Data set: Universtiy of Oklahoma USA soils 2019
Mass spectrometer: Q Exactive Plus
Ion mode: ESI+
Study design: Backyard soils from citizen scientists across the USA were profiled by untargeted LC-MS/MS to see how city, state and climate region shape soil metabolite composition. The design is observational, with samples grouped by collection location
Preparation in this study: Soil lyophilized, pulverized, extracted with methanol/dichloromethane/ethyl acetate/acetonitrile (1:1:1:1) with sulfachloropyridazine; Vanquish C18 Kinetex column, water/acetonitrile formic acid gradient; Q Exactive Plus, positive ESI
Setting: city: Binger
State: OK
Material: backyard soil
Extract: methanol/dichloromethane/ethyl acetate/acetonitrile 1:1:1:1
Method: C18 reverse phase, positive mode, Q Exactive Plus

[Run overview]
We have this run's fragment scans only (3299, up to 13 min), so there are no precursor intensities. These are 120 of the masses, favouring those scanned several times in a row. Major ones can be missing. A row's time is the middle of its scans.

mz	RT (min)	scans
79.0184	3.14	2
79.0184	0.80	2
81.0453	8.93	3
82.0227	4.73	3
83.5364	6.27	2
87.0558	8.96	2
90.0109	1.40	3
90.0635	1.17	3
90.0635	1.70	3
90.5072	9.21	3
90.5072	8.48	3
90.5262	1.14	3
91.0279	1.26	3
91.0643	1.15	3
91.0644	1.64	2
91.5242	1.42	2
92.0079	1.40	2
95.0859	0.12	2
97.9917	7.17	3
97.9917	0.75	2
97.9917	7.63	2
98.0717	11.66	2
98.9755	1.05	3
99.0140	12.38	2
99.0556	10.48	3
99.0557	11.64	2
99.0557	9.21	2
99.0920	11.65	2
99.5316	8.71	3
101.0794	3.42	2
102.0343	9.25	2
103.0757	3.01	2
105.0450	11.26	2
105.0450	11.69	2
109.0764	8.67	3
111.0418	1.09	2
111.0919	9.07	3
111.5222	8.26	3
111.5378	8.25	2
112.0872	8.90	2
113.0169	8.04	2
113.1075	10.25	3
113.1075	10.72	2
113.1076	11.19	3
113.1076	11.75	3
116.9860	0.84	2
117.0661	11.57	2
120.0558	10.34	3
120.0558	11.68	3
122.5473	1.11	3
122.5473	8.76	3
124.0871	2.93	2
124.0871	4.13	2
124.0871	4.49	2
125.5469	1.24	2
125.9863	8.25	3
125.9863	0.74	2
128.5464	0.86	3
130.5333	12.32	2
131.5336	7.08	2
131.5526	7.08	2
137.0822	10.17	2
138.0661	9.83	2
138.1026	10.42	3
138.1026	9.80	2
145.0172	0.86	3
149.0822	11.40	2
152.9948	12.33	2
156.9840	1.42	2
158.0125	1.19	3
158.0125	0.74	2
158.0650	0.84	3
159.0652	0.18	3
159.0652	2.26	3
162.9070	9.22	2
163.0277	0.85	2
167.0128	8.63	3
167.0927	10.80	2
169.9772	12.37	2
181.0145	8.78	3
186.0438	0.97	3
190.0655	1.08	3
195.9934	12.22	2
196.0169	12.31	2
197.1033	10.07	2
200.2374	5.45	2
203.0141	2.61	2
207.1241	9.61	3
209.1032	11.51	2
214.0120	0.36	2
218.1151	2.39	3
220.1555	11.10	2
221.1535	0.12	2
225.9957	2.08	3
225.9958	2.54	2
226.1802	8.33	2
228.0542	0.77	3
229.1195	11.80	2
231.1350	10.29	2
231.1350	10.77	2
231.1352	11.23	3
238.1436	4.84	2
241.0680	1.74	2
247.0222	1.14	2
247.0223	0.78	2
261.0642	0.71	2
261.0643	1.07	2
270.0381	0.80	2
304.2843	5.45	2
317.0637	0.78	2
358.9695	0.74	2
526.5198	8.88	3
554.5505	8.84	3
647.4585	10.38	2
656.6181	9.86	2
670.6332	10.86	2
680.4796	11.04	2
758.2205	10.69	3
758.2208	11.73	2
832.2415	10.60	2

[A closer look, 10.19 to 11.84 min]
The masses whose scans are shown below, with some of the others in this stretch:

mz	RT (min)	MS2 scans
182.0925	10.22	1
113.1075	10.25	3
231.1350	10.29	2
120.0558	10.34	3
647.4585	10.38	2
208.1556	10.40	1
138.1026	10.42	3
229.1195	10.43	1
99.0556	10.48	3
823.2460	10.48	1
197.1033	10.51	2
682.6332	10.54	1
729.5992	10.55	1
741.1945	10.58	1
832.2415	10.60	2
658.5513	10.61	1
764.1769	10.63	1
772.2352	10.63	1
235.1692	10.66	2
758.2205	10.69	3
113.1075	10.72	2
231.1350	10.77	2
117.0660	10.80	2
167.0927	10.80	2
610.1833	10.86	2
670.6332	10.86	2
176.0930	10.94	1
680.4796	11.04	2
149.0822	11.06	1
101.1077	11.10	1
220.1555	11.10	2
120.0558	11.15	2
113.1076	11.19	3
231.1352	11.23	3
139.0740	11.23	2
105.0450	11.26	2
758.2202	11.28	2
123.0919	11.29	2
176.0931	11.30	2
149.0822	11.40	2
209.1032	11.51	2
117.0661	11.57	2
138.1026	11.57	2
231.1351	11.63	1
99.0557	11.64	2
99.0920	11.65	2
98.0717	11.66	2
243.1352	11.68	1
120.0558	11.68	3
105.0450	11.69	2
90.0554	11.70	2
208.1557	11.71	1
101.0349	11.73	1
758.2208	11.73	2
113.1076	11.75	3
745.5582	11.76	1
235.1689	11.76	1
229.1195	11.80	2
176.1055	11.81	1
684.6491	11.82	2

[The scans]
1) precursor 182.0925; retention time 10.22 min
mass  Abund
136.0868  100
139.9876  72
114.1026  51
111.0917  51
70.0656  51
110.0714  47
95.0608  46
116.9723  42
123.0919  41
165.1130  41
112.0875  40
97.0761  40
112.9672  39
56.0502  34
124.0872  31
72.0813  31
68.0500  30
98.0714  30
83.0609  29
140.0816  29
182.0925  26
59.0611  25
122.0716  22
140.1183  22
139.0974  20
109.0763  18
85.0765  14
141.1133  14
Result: Tentative composition C8H12N3O2+.
Assigned peaks: 56.0502: C3H6N+; 59.0611: C2H7N2+; 68.0500: C4H6N+; 70.0656: C4H8N+; 72.0813: C4H10N+; 83.0609: C4H7N2+ (loss of C4H5NO2); 85.0765: C4H9N2+ (loss of C4H3NO2); 95.0608: C5H7N2+ (loss of C3H5NO2); 97.0761: C5H9N2+ (loss of C3H3NO2); 98.0714: C4H8N3+ (loss of C4H4O2); 109.0763: C6H9N2+ (loss of C2H3NO2); 110.0714: C5H8N3+ (loss of C3H4O2); 111.0917: C6H11N2+ (loss of C2HNO2); 112.0875: C5H10N3+ (loss of C3H2O2); 122.0716: C6H8N3+ (loss of C2H4O2); 123.0919: C7H11N2+ (loss of CHNO2); 124.0872: C6H10N3+ (loss of C2H2O2); 136.0868: C7H10N3+ (loss of CH2O2); 140.0816: C6H10N3O+ (loss of C2H2O); 182.0925: C8H12N3O2+ (precursor)
Candidates for C8H11N3O2 [M+H]+, with the chance of each: CC(=O)C(=O)NCCc1cnc[nH]1 (in silico): 15%; 2-(ethenylamino)-3-(1H-imidazol-5-yl)propanoic acid, C=CNC(Cc1cnc[nH]1)C(=O)O: 6%; other: 79%

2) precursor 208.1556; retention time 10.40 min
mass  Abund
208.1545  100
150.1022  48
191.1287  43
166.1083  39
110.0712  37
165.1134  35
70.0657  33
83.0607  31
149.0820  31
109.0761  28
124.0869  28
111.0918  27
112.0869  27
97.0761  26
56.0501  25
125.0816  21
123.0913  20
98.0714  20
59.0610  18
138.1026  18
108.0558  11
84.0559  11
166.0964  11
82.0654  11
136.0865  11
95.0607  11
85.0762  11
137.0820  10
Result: Neutral losses: NH3 to 191.1287, C3H6 to 166.1083, C3H9N to 149.0820. Low-mass fragments fit 150.1022 C8H12N3+, 138.1026 C7H12N3+, 136.0865 C7H10N3+, 124.0869 C6H10N3+, 123.0913 C7H11N2+, 112.0869 C5H10N3+, 111.0918 C6H11N2+, 110.0712 C5H8N3+, 109.0761 C6H9N2+, 108.0558 C5H6N3+, 98.0714 C4H8N3+, 97.0761 C5H9N2+, 95.0607 C5H7N2+, 85.0762 C4H9N2+, 84.0559 C3H6N3+, 83.0607 C4H7N2+, 59.0610 C2H7N2+. No formula scored well. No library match.

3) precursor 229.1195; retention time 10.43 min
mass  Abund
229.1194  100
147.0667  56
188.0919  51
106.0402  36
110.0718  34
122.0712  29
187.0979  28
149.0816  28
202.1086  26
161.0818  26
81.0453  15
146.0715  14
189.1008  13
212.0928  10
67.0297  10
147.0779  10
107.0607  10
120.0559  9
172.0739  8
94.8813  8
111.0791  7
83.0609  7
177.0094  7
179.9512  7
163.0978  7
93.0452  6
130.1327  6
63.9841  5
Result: The ion is C11H13N6+. Another ion of the same compound would help confirm this.
Assigned peaks: 67.0297: C3H3N2+; 81.0453: C4H5N2+; 83.0609: C4H7N2+; 93.0452: C5H5N2+; 106.0402: C5H4N3+; 107.0607: C6H7N2+; 110.0718: C5H8N3+; 120.0559: C6H6N3+; 122.0712: C6H8N3+; 146.0715: C8H8N3+ (loss of C3H5N3); 147.0667: C7H7N4+ (loss of C4H6N2); 149.0816: C7H9N4+ (loss of C4H4N2); 161.0818: C8H9N4+ (loss of C3H4N2); 163.0978: C8H11N4+ (loss of C3H2N2); 172.0739: C9H8N4+•; 187.0979: C10H11N4+ (loss of CH2N2); 189.1008: C9H11N5+•; 202.1086: C10H12N5+ (loss of HCN); 212.0928: C11H10N5+ (loss of NH3); 229.1194: C11H13N6+ (precursor)

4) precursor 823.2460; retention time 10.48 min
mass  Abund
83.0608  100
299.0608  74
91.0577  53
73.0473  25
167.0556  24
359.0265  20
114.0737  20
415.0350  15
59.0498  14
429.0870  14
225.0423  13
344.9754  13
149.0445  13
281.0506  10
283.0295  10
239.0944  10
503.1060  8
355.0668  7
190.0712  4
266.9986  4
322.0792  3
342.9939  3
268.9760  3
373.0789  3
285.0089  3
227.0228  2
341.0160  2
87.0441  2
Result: Low-mass fragments fit 83.0608 C4H7N2+, 59.0498 C3H7O+. No formula scored well. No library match.

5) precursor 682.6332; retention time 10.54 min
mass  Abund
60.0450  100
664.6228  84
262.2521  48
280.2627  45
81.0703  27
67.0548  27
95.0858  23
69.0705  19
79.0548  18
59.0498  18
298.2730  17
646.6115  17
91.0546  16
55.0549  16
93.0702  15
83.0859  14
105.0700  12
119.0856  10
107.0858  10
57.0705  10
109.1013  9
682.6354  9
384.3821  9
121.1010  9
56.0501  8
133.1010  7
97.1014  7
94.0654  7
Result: Likely formula C42H83NO5 ([M+H]+, ion C42H84NO5+).
Assigned peaks: 55.0549: C4H7+; 56.0501: C3H6N+; 57.0705: C4H9+; 59.0498: C3H7O+; 60.0450: C2H6NO+; 67.0548: C5H7+; 69.0705: C5H9+; 79.0548: C6H7+; 81.0703: C6H9+; 83.0859: C6H11+; 91.0546: C7H7+; 93.0702: C7H9+; 94.0654: C6H8N+; 95.0858: C7H11+; 97.1014: C7H13+; 105.0700: C8H9+; 107.0858: C8H11+; 109.1013: C8H13+; 119.0856: C9H11+; 121.1010: C9H13+; 133.1010: C10H13+; 280.2627: C18H34NO+; 646.6115: C42H80NO3+ (loss of 2 H2O); 664.6228: C42H82NO4+ (loss of H2O); 682.6354: C42H84NO5+ (precursor)

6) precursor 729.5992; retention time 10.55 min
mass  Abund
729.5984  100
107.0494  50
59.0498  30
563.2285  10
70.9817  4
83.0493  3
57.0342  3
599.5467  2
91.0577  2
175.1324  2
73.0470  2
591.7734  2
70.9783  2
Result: Low-mass fragments fit 107.0494 C7H7O+, 83.0493 C5H7O+, 59.0498 C3H7O+, 57.0342 C3H5O+. No formula scored well. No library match.

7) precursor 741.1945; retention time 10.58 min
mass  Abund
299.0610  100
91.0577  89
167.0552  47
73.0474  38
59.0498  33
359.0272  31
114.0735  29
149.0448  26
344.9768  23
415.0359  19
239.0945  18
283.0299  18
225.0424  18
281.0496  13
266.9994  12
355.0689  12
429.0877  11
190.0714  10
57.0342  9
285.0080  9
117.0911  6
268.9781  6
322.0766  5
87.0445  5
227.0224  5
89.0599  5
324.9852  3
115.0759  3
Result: Low-mass fragments fit 149.0448 C5H9O5+, 117.0911 C6H13O2+, 87.0445 C4H7O2+, 59.0498 C3H7O+, 57.0342 C3H5O+. No formula scored well. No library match.

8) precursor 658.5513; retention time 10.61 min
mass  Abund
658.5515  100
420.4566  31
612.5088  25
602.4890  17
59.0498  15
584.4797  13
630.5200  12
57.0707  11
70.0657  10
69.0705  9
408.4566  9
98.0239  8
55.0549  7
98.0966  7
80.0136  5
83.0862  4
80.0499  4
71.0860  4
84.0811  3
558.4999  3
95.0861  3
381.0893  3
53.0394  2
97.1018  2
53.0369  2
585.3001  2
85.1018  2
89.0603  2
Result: Tentative composition C40H72N3O4+.
Assigned peaks: 53.0394: C4H5+; 55.0549: C4H7+; 57.0707: C4H9+; 59.0498: C3H7O+; 69.0705: C5H9+; 70.0657: C4H8N+; 71.0860: C5H11+; 80.0136: C4H2NO+; 80.0499: C5H6N+; 83.0862: C6H11+; 84.0811: C5H10N+; 85.1018: C6H13+; 95.0861: C7H11+; 97.1018: C7H13+; 98.0239: C4H4NO2+; 98.0966: C6H12N+; 408.4566: C28H58N+; 420.4566: C29H58N+; 558.4999: C35H64N3O2+; 584.4797: C36H62N3O3+ (loss of C4H10O); 602.4890: C36H64N3O4+ (loss of C4H8); 612.5088: C38H66N3O3+ (loss of C2H6O); 630.5200: C38H68N3O4+ (loss of C2H4); 658.5515: C40H72N3O4+ (precursor)

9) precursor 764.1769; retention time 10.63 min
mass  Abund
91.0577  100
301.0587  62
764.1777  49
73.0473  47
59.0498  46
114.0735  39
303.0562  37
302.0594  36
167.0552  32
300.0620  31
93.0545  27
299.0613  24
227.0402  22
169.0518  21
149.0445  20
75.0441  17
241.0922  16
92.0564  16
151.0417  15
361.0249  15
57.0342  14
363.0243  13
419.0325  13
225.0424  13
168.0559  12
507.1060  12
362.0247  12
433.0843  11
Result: Low-mass fragments fit 93.0545 C3H9O3+, 75.0441 C3H7O2+, 59.0498 C3H7O+, 57.0342 C3H5O+. No formula scored well. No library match.

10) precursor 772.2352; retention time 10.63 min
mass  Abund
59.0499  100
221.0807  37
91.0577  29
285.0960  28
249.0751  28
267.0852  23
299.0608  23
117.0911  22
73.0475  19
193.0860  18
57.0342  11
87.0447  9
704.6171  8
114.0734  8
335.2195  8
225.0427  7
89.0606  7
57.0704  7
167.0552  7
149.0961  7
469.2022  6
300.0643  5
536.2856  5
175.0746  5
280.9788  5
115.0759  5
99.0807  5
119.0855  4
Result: Low-mass fragments fit 149.0961 C10H13O+, 117.0911 C6H13O2+, 87.0447 C4H7O2+, 59.0499 C3H7O+, 57.0704 C4H9+, 57.0342 C3H5O+. No formula scored well. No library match.

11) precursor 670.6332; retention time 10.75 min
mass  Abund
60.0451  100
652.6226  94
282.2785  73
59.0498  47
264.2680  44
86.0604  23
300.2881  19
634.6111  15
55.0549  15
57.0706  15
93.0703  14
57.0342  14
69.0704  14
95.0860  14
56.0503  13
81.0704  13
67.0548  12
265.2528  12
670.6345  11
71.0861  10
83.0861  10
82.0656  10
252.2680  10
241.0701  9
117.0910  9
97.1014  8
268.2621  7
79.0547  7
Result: Likely formula C41H83NO5 ([M+H]+, ion C41H84NO5+). Likely class: Sphingolipids.
Assigned peaks: 55.0549: C4H7+; 56.0503: C3H6N+; 57.0342: C3H5O+; 57.0706: C4H9+; 59.0498: C3H7O+; 60.0451: C2H6NO+; 67.0548: C5H7+; 69.0704: C5H9+; 71.0861: C5H11+; 79.0547: C6H7+; 81.0704: C6H9+; 82.0656: C5H8N+; 83.0861: C6H11+; 86.0604: C4H8NO+; 93.0703: C7H9+; 95.0860: C7H11+; 97.1014: C7H13+; 117.0910: C6H13O2+; 252.2680: C17H34N+; 264.2680: C18H34N+; 265.2528: C18H33O+; 282.2785: C18H36NO+; 652.6226: C41H82NO4+ (loss of H2O); 670.6345: C41H84NO5+ (precursor)

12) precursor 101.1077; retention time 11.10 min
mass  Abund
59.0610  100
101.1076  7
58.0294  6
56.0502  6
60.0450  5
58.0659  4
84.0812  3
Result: Likely formula C5H12N2 ([M+H]+, ion C5H13N2+).
Assigned peaks: 56.0502: C3H6N+ (loss of C2H7N); 58.0659: C3H8N+ (loss of C2H5N); 59.0610: C2H7N2+ (loss of C3H6); 101.1076: C5H13N2+ (precursor)

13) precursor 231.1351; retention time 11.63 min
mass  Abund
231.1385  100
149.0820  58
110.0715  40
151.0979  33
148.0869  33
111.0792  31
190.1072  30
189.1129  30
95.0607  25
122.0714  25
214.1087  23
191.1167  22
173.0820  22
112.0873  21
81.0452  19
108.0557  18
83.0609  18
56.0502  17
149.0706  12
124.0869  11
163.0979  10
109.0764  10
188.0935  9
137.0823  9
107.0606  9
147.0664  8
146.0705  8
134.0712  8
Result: Neutral losses: NH3 to 214.1087. Formula candidates: C11H15N6+, score 0.67. Assuming C11H15N6+: fragments: 214.1087 C11H12N5+, 189.1129 C10H13N4+, 188.0935 C9H10N5+, 173.0820 C9H9N4+, 163.0979 C8H11N4+, 151.0979 C7H11N4+, 149.0820 C7H9N4+, 148.0869 C8H10N3+, 147.0664 C7H7N4+, 137.0823 C6H9N4+, 134.0712 C7H8N3+, 124.0869 C6H10N3+, 122.0714 C6H8N3+, 112.0873 C5H10N3+, 110.0715 C5H8N3+, 109.0764 C6H9N2+, 108.0557 C5H6N3+, 107.0606 C6H7N2+, 95.0607 C5H7N2+, 83.0609 C4H7N2+, 81.0452 C4H5N2+, 56.0502 C3H6N+. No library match.

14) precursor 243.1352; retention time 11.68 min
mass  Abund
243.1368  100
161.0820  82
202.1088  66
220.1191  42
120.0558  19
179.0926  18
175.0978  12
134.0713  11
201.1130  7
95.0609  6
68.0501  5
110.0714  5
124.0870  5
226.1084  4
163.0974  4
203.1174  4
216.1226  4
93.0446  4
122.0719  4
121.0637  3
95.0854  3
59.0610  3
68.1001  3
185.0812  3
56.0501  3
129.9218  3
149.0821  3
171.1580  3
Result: Low-mass fragments fit 134.0713 C7H8N3+, 120.0558 C6H6N3+, 110.0714 C5H8N3+, 95.0609 C5H7N2+, 68.0501 C4H6N+. No formula scored well. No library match.

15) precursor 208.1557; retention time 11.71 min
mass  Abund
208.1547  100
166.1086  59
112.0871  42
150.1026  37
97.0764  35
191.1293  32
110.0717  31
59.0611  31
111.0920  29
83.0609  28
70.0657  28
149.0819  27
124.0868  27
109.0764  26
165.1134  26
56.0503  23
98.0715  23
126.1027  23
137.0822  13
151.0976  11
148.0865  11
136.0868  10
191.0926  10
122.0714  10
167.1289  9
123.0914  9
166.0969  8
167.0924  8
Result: The ion is C10H18N5+.
Assigned peaks: 56.0503: C3H6N+; 59.0611: C2H7N2+; 70.0657: C4H8N+; 83.0609: C4H7N2+; 97.0764: C5H9N2+; 98.0715: C4H8N3+; 109.0764: C6H9N2+ (loss of C4H9N3); 110.0717: C5H8N3+ (loss of C5H10N2); 111.0920: C6H11N2+ (loss of C4H7N3); 112.0871: C5H10N3+ (loss of C5H8N2); 122.0714: C6H8N3+ (loss of C4H10N2); 123.0914: C7H11N2+ (loss of C3H7N3); 124.0868: C6H10N3+ (loss of C4H8N2); 126.1027: C6H12N3+ (loss of C4H6N2); 136.0868: C7H10N3+ (loss of C3H8N2); 137.0822: C6H9N4+ (loss of C4H9N); 148.0865: C8H10N3+ (loss of C2H8N2); 149.0819: C7H9N4+ (loss of C3H9N); 150.1026: C8H12N3+ (loss of C2H6N2); 151.0976: C7H11N4+ (loss of C3H7N); 165.1134: C8H13N4+ (loss of C2H5N); 166.1086: C7H12N5+ (loss of C3H6); 167.1289: C8H15N4+ (loss of C2H3N); 191.1293: C10H15N4+ (loss of NH3); 208.1547: C10H18N5+ (precursor)

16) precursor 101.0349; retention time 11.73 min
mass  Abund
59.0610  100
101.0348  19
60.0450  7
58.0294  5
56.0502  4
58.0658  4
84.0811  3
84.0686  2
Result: Likely formula C3H4N2O2 ([M+H]+, ion C3H5N2O2+). Some main peaks are unassigned, so the spectrum may be mixed.

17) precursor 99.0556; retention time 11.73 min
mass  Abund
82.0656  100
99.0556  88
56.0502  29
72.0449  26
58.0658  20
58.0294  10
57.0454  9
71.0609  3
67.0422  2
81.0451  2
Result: Likely formula C4H6N2O ([M+H]+, ion C4H7N2O+).

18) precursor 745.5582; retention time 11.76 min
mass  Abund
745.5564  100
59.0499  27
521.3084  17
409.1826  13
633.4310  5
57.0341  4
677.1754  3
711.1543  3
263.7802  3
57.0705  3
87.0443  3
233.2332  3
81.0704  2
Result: Low-mass fragments fit 87.0443 C4H7O2+, 81.0704 C6H9+, 59.0499 C3H7O+, 57.0705 C4H9+, 57.0341 C3H5O+. Formula candidates: C40H77N2O10+, score 0.12. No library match.

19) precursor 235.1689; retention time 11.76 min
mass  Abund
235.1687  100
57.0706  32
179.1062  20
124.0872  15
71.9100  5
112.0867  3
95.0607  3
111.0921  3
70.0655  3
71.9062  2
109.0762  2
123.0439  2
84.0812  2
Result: Likely 3,5-Ditert-butyl-4-hydroxybenzaldehyde, CC(C)(C)c1cc(C=O)cc(C(C)(C)C)c1O (C15H22O2, [M+H]+).
Assigned peaks: 57.0706: C4H9+ (*C(C)(C)C); 123.0439: C7H7O2+; 179.1062: C11H15O2+ (*c1cc(C=O)cc(C(C)(C)C)c1O); 235.1687: C15H23O2+ (precursor)
Candidates for C15H22O2 [M+H]+, with the chance of each: 3,5-Ditert-butyl-4-hydroxybenzaldehyde, CC(C)(C)c1cc(C=O)cc(C(C)(C)C)c1O: 74%; 3,5-Di-tert-butylsalicylaldehyde, CC(C)(C)c1cc(C=O)c(O)c(C(C)(C)C)c1: 8%; other: 18%

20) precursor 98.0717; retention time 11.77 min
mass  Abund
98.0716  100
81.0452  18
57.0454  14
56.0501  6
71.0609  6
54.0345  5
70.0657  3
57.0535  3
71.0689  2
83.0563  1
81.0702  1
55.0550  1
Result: Neutral losses: NH3 to 81.0452, HCN to 71.0609. Formula candidates: C4H8N3+, score 0.90. The first would be C4H7N3 as [M+H]+. Assuming C4H8N3+: fragment formulas: 81.0452 C4H5N2+, 71.0609 C3H7N2+, 57.0454 C2H5N2+, 56.0501 C3H6N+, 54.0345 C3H4N+. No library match.

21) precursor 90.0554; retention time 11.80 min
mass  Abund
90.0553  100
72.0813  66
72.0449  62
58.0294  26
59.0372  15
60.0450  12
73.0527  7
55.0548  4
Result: Tentative composition C3H8NO2+.
Assigned peaks: 58.0294: C2H4NO+ (loss of CH4O); 60.0450: C2H6NO+ (loss of CH2O); 72.0449: C3H6NO+ (loss of H2O); 90.0553: C3H8NO2+ (precursor)
Candidates for C3H7NO2 [M+H]+, with the chance of each: Lactamide, CC(O)C(N)=O: 12%; other: 88%

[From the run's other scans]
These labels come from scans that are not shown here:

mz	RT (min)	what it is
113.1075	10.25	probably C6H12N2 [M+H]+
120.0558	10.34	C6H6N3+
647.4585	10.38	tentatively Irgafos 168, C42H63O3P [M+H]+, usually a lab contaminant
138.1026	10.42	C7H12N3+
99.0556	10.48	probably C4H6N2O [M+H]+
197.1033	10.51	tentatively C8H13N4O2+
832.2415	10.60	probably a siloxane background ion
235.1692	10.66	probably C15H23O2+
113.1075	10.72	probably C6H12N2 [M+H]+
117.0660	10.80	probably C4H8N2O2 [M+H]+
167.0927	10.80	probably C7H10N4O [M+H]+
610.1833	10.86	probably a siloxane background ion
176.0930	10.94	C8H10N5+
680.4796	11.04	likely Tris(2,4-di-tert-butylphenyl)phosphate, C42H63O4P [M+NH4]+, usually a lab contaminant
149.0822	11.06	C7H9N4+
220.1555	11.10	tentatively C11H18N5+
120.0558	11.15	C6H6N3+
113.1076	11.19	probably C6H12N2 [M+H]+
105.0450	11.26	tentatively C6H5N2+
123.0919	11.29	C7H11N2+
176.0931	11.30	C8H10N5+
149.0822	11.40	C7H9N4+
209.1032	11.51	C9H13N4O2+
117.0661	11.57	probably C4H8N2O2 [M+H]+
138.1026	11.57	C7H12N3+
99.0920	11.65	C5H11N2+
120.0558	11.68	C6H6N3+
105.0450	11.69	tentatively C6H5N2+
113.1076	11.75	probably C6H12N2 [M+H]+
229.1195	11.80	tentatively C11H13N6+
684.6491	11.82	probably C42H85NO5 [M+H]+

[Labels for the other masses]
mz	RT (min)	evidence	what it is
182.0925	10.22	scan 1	tentatively C8H12N3O2+
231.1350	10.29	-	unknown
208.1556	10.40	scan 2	unknown
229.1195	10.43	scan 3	probably C11H13N6+
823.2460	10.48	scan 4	unknown
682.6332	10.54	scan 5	probably C42H83NO5 [M+H]+
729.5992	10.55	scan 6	unknown
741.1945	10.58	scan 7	unknown
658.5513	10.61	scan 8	tentatively C40H72N3O4+
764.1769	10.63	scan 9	unknown
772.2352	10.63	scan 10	unknown
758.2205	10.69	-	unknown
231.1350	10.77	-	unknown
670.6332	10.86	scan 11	probably C41H83NO5 [M+H]+
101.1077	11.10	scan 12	probably C5H12N2 [M+H]+
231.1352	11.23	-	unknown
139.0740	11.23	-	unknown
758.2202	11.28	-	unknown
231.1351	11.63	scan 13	unknown
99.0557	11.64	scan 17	probably C4H6N2O [M+H]+
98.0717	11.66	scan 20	unknown
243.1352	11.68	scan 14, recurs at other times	unknown (perhaps background, or a peak's tail)
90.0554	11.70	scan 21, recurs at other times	tentatively C3H8NO2+ (perhaps background, or a peak's tail)
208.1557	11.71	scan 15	C10H18N5+
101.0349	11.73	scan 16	probably C3H4N2O2 [M+H]+ (the spectrum may be mixed)
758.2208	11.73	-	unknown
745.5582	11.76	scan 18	unknown
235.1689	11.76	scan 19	likely 3,5-Ditert-butyl-4-hydroxybenzaldehyde, C15H22O2 [M+H]+, usually a lab contaminant
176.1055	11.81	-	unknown